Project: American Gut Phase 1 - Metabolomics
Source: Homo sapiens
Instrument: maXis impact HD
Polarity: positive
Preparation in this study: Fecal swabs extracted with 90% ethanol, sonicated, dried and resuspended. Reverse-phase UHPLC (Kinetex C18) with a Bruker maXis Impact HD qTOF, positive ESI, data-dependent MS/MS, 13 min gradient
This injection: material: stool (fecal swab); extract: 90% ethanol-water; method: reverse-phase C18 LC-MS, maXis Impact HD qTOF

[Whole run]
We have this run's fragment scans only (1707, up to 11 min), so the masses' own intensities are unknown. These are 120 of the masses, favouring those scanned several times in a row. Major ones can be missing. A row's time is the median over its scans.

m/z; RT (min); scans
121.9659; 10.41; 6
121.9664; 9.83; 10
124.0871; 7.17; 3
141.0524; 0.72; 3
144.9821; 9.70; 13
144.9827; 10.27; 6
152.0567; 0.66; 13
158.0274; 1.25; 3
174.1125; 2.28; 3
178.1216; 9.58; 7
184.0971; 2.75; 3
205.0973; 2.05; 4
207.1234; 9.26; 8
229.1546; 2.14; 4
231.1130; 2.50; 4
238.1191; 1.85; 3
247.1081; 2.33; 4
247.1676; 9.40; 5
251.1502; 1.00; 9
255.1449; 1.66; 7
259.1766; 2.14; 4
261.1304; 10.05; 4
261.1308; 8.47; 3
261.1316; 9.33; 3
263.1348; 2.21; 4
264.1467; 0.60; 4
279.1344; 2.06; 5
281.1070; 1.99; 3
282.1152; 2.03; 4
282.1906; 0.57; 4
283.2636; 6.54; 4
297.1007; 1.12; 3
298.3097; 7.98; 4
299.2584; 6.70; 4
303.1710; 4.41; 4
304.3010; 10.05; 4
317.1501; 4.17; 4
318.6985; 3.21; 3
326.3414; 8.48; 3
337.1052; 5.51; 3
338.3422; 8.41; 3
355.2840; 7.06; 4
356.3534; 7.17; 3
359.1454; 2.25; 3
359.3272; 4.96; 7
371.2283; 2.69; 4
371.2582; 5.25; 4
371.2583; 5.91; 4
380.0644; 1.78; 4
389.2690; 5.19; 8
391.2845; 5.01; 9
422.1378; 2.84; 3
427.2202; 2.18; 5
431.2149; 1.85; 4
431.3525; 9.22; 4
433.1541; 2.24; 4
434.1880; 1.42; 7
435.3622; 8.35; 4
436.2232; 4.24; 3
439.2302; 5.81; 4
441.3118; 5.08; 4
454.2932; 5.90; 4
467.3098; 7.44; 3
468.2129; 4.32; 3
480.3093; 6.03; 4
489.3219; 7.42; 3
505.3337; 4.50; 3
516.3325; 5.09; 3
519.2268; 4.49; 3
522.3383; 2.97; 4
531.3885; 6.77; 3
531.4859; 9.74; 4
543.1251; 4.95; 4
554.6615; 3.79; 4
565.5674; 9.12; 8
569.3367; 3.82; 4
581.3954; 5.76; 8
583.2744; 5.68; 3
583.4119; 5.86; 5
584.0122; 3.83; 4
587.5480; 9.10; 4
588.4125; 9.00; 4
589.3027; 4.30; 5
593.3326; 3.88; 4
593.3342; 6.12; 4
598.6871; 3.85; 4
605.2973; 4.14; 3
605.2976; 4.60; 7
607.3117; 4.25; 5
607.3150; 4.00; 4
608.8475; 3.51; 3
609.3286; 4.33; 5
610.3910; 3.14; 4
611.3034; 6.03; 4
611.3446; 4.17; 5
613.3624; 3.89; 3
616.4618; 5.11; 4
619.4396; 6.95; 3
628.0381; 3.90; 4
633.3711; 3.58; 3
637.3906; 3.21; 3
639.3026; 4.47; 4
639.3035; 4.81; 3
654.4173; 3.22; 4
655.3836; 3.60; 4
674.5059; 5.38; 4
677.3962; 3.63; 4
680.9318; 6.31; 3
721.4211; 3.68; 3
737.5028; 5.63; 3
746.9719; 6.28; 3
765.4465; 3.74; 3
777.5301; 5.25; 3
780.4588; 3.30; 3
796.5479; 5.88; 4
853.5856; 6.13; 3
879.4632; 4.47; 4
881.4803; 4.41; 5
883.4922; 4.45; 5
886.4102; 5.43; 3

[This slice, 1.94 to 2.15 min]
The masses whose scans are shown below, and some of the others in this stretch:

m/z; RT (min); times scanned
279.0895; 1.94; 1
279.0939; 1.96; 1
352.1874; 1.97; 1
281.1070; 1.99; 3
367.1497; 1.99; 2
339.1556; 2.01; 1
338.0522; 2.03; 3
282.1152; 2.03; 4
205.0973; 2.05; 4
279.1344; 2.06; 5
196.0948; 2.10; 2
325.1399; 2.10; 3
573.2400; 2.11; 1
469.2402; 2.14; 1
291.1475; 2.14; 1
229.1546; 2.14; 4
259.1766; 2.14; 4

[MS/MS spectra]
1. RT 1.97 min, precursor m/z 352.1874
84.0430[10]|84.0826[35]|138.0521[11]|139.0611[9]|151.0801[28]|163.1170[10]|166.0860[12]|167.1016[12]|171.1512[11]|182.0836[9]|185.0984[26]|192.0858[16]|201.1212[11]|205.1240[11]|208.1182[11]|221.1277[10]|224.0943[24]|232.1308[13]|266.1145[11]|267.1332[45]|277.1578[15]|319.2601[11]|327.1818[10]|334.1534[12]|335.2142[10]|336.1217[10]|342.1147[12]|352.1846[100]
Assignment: By mass alone: 139.0611 C5H7N4O+. No confident formula. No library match.

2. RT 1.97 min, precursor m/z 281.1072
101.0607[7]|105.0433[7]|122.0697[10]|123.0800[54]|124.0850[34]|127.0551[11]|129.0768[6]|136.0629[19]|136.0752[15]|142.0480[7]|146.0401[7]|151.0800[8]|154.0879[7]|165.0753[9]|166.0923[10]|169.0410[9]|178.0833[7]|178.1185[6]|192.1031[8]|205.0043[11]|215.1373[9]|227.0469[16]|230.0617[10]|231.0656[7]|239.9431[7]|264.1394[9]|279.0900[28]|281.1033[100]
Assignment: By mass alone: 136.0752 C8H10NO+. No confident formula. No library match.

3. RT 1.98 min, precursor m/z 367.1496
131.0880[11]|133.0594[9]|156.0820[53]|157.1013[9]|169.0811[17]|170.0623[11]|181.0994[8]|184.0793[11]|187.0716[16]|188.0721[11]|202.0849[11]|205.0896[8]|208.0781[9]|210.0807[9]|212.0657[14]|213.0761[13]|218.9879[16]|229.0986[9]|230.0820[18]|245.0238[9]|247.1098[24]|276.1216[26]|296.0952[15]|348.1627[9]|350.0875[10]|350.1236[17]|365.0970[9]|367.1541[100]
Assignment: Precursor loses NH3 to 350.1236. By mass alone: 157.1013 C12H13+. No confident formula. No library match.

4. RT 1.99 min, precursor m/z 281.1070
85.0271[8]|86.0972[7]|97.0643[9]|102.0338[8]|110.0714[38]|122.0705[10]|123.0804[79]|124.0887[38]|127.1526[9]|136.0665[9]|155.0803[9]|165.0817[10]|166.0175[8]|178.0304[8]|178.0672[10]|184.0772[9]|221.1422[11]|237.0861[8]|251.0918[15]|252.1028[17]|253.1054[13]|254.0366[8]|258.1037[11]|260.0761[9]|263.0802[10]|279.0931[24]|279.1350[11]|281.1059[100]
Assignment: Best ion formula, uncertain: C12H17N4O2S+. This scan alone may not settle the call.
Chance of each structure for C12H16N4O2S [M+H]+:
Cc1ncc(Cn2c(C)c(CCO)sc2=O)c(N)n1 0.24
not listed 0.76
Peaks:
m/z 281.1059 C12H17N4O2S+ (precursor)
m/z 184.0772 C7H12N4S+•
m/z 178.0304 C7H6N4S+•
m/z 123.0804 C8H11O+ (C4H6N4OS lost)
m/z 122.0705 C6H8N3+ (C6H9NO2S lost)
m/z 110.0714 C5H8N3+ (C7H9NO2S lost)
m/z 102.0338 C7H4N+ (C5H13N3O2S lost)
m/z 97.0643 C6H9O+ (C6H8N4OS lost)
m/z 86.0972 C5H12N+ (C7H5N3O2S lost)

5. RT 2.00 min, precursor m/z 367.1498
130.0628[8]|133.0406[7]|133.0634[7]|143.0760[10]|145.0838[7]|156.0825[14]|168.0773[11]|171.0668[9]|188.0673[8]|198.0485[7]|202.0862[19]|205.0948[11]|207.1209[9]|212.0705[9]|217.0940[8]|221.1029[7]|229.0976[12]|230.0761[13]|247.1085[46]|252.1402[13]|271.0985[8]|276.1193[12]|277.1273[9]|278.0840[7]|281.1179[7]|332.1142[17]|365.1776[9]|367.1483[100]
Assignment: Best ion formula, uncertain: C17H23N2O7+. This scan alone may not settle the call.

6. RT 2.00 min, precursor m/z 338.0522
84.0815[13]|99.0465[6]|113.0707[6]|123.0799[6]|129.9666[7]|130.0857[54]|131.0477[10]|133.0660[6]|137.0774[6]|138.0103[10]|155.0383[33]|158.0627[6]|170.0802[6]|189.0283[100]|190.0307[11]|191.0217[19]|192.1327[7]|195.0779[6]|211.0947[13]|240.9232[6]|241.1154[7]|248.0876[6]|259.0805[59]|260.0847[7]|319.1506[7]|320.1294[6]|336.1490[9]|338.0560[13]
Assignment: Likely famotidine, NC(N)=Nc1nc(CSCCC(N)=NS(N)(=O)=O)cs1 (C8H15N7O2S3, [M+H]+). Class: Azoles.
Chance of each structure for C8H15N7O2S3 [M+H]+:
famotidine, NC(N)=Nc1nc(CSCCC(N)=NS(N)(=O)=O)cs1 0.85
not listed 0.15
Peaks:
m/z 338.0560 C8H16N7O2S3+ (precursor)
m/z 155.0383 C5H7N4S+ (piece *Cc1csc(N=C(N)N)n1)
m/z 113.0707 C5H9N2O+

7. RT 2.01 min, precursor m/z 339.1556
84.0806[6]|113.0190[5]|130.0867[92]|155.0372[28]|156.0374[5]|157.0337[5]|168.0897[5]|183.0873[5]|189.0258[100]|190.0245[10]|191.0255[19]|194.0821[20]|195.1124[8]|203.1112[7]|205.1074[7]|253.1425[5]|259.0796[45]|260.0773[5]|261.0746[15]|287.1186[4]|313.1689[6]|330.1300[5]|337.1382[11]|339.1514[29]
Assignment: Ion formula C16H23N2O6+; adduct and structure open. This scan alone may not settle the call.

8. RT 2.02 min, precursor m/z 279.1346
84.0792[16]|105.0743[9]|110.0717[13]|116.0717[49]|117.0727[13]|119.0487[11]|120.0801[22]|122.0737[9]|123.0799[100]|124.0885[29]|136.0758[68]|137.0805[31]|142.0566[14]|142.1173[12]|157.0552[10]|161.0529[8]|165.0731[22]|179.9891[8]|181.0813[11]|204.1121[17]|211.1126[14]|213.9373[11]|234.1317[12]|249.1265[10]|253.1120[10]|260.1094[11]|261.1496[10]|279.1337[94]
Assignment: Tentatively tyrosyl-proline, NC(Cc1ccc(O)cc1)C(=O)N1CCCC1C(=O)O or a related isomer (C14H18N2O4, [M+H]+). Class: Carboxylic acids and derivatives. This scan alone may not settle the call.
Chance of each structure for C14H18N2O4 [M+H]+:
tyrosyl-proline, NC(Cc1ccc(O)cc1)C(=O)N1CCCC1C(=O)O 0.27
not listed 0.73
Peaks:
m/z 279.1337 C14H19N2O4+ (precursor)
m/z 136.0758 C8H10NO+ (C6H9NO3 lost)
m/z 123.0799 C8H11O+ (C6H8N2O3 lost)
m/z 120.0801 C8H10N+ (C6H9NO4 lost)
m/z 119.0487 C8H7O+ (C6H12N2O3 lost)

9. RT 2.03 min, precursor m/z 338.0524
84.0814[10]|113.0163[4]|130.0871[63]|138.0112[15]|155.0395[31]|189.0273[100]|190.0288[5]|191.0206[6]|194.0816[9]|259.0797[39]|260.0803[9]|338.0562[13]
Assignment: Likely famotidine, NC(N)=Nc1nc(CSCCC(N)=NS(N)(=O)=O)cs1 (C8H15N7O2S3, [M+H]+). Class: Azoles.
Chance of each structure for C8H15N7O2S3 [M+H]+:
famotidine, NC(N)=Nc1nc(CSCCC(N)=NS(N)(=O)=O)cs1 0.90
not listed 0.10
Peaks:
m/z 338.0562 C8H16N7O2S3+ (precursor)
m/z 259.0797 C8H15N6S2+ (piece *N=C(N)CCSCc1csc(N=C(N)N)n1)
m/z 155.0395 C5H7N4S+ (piece *Cc1csc(N=C(N)N)n1)
m/z 138.0112 C5H4N3S+
m/z 113.0163 C4H5N2S+

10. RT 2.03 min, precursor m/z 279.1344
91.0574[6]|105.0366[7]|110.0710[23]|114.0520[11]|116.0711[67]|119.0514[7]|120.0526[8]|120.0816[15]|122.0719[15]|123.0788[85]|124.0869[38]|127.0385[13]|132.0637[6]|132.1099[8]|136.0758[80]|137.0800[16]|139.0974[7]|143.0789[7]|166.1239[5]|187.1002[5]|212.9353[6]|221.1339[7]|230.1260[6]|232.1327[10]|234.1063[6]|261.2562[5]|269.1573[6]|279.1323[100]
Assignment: Best ion formula, uncertain: C14H19N2O4+. Class: Carboxylic acids and derivatives.
Peaks:
m/z 279.1323 C14H19N2O4+ (precursor)
m/z 136.0758 C8H10NO+ (C6H9NO3 lost)
m/z 127.0385 C6H7O3+ (C8H12N2O lost)
m/z 122.0719 C8H10O+•
m/z 120.0816 C8H10N+ (C6H9NO4 lost)
m/z 116.0711 C5H10NO2+ (C9H9NO2 lost)

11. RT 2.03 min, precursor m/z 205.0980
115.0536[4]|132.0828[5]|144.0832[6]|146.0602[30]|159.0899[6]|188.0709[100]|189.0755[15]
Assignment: Tentatively Tryptophan, NC(Cc1c[nH]c2ccccc12)C(=O)O (C11H12N2O2, [M+H]+). This scan alone may not settle the call.
Chance of each structure for C11H12N2O2 [M+H]+:
Tryptophan, NC(Cc1c[nH]c2ccccc12)C(=O)O 0.52
not listed 0.48
Peaks:
m/z 188.0709 C11H10NO2+ (NH3 lost)
m/z 146.0602 C9H8NO+ (C2H5NO lost)
m/z 115.0536 C9H7+ (C2H6N2O2 lost)

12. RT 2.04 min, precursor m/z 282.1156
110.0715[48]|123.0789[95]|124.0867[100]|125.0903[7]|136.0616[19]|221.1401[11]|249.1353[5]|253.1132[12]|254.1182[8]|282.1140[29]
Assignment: By mass alone: 124.0867 C6H10N3+, 110.0715 C5H8N3+. No confident formula. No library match.

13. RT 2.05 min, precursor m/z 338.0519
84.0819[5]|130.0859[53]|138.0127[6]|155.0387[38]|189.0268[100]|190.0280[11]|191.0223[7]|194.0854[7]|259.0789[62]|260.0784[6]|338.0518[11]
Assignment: Best structure, with high confidence: famotidine, NC(N)=Nc1nc(CSCCC(N)=NS(N)(=O)=O)cs1 (C8H15N7O2S3, [M+H]+). Class: Azoles.
Chance of each structure for C8H15N7O2S3 [M+H]+:
famotidine, NC(N)=Nc1nc(CSCCC(N)=NS(N)(=O)=O)cs1 0.91
not listed 0.09
Peaks:
m/z 338.0518 C8H16N7O2S3+ (precursor)
m/z 259.0789 C8H15N6S2+ (piece *N=C(N)CCSCc1csc(N=C(N)N)n1)
m/z 189.0268 C5H9N4S2+ (piece *SCc1csc(N=C(N)N)n1)
m/z 155.0387 C5H7N4S+ (piece *Cc1csc(N=C(N)N)n1)
m/z 138.0127 C5H4N3S+

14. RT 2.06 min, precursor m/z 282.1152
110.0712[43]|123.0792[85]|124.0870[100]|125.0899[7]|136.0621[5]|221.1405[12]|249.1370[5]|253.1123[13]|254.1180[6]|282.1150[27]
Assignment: By mass alone: 136.0621 C5H6N5+. No confident formula. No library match.

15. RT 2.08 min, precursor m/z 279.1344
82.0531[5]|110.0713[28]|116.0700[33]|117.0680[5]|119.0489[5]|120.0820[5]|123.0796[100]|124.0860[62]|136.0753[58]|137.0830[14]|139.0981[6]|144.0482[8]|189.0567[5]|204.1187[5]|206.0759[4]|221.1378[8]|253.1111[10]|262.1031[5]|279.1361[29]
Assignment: Tentatively tyrosyl-proline, NC(Cc1ccc(O)cc1)C(=O)N1CCCC1C(=O)O or a related isomer (C14H18N2O4, [M+H]+). Class: Carboxylic acids and derivatives. This scan alone may not settle the call.
Chance of each structure for C14H18N2O4 [M+H]+:
tyrosyl-proline, NC(Cc1ccc(O)cc1)C(=O)N1CCCC1C(=O)O 0.35
not listed 0.65
Peaks:
m/z 279.1361 C14H19N2O4+ (precursor)
m/z 137.0830 C8H11NO+•
m/z 136.0753 C8H10NO+ (C6H9NO3 lost)
m/z 123.0796 C8H11O+ (C6H8N2O3 lost)
m/z 119.0489 C8H7O+ (C6H12N2O3 lost)
m/z 116.0700 C5H10NO2+ (C9H9NO2 lost)

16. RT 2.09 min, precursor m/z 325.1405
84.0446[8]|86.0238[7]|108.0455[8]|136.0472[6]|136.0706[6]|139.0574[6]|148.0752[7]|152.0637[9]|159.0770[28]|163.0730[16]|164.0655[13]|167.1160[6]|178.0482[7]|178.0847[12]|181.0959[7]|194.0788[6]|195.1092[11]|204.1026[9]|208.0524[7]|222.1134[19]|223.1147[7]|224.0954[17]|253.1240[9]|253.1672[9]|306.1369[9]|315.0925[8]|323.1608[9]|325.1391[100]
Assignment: Possibly a dimer of the ion at 163.0730. By mass alone: 86.0238 C3H4NO2+, 84.0446 C4H6NO+. No confident formula. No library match.

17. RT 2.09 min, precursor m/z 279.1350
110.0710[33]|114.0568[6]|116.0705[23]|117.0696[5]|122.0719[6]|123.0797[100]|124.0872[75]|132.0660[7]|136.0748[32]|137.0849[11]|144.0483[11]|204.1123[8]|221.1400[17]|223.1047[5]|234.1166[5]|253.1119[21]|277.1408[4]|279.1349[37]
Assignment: Best ion formula, uncertain: C14H19N2O4+. This scan alone may not settle the call.

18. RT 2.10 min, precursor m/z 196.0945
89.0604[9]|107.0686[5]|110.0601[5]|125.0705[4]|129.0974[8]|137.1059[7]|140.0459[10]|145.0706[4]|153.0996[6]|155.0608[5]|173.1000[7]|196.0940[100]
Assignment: Best ion formula, uncertain: C8H15NNaO3+. Another ion of the same compound would help confirm this.

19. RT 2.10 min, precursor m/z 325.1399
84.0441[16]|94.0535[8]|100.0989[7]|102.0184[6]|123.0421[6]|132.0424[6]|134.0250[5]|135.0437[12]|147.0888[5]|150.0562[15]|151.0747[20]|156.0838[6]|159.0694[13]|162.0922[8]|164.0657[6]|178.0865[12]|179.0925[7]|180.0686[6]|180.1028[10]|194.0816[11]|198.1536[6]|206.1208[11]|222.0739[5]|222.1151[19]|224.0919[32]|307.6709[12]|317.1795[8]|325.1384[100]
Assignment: By mass alone: 102.0184 C3H4NO3+, 84.0441 C4H6NO+. No confident formula. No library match.

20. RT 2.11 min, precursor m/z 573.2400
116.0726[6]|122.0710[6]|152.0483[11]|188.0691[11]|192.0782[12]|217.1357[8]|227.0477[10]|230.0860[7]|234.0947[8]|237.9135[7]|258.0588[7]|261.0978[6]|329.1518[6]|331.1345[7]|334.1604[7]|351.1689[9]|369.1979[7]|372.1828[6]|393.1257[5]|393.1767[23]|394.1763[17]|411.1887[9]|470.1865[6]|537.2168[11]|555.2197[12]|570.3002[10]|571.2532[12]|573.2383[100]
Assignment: Precursor loses C6H12O6 to 393.1767. By mass alone: 122.0710 C6H8N3+. No confident formula. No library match.

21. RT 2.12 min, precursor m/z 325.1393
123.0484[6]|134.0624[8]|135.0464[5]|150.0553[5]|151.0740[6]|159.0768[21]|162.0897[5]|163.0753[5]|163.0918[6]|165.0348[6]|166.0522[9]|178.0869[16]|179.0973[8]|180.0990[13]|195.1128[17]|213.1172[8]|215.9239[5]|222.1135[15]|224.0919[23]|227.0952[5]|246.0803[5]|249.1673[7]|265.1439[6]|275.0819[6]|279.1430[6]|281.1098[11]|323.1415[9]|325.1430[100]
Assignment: By mass alone: 159.0768 C6H11N2O3+. Formula candidates: C15H21N2O6+, score 0.11. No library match.

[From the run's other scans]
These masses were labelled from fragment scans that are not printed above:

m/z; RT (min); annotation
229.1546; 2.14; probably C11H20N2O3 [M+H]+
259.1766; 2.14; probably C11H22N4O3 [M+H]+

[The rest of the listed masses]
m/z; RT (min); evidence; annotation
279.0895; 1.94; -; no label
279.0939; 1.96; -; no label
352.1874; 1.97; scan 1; no label
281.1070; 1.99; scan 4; tentatively C12H17N4O2S+
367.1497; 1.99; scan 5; tentatively C17H23N2O7+
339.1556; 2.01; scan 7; probably C16H23N2O6+
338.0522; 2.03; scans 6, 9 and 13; likely famotidine, C8H15N7O2S3 [M+H]+
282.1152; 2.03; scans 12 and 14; no label
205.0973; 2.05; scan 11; tentatively Tryptophan, C11H12N2O2 [M+H]+
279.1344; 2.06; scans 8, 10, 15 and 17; tentatively tyrosyl-proline or an isomer, C14H18N2O4 [M+H]+
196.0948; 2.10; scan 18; tentatively C8H15NNaO3+
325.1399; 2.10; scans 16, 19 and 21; no label
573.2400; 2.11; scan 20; no label
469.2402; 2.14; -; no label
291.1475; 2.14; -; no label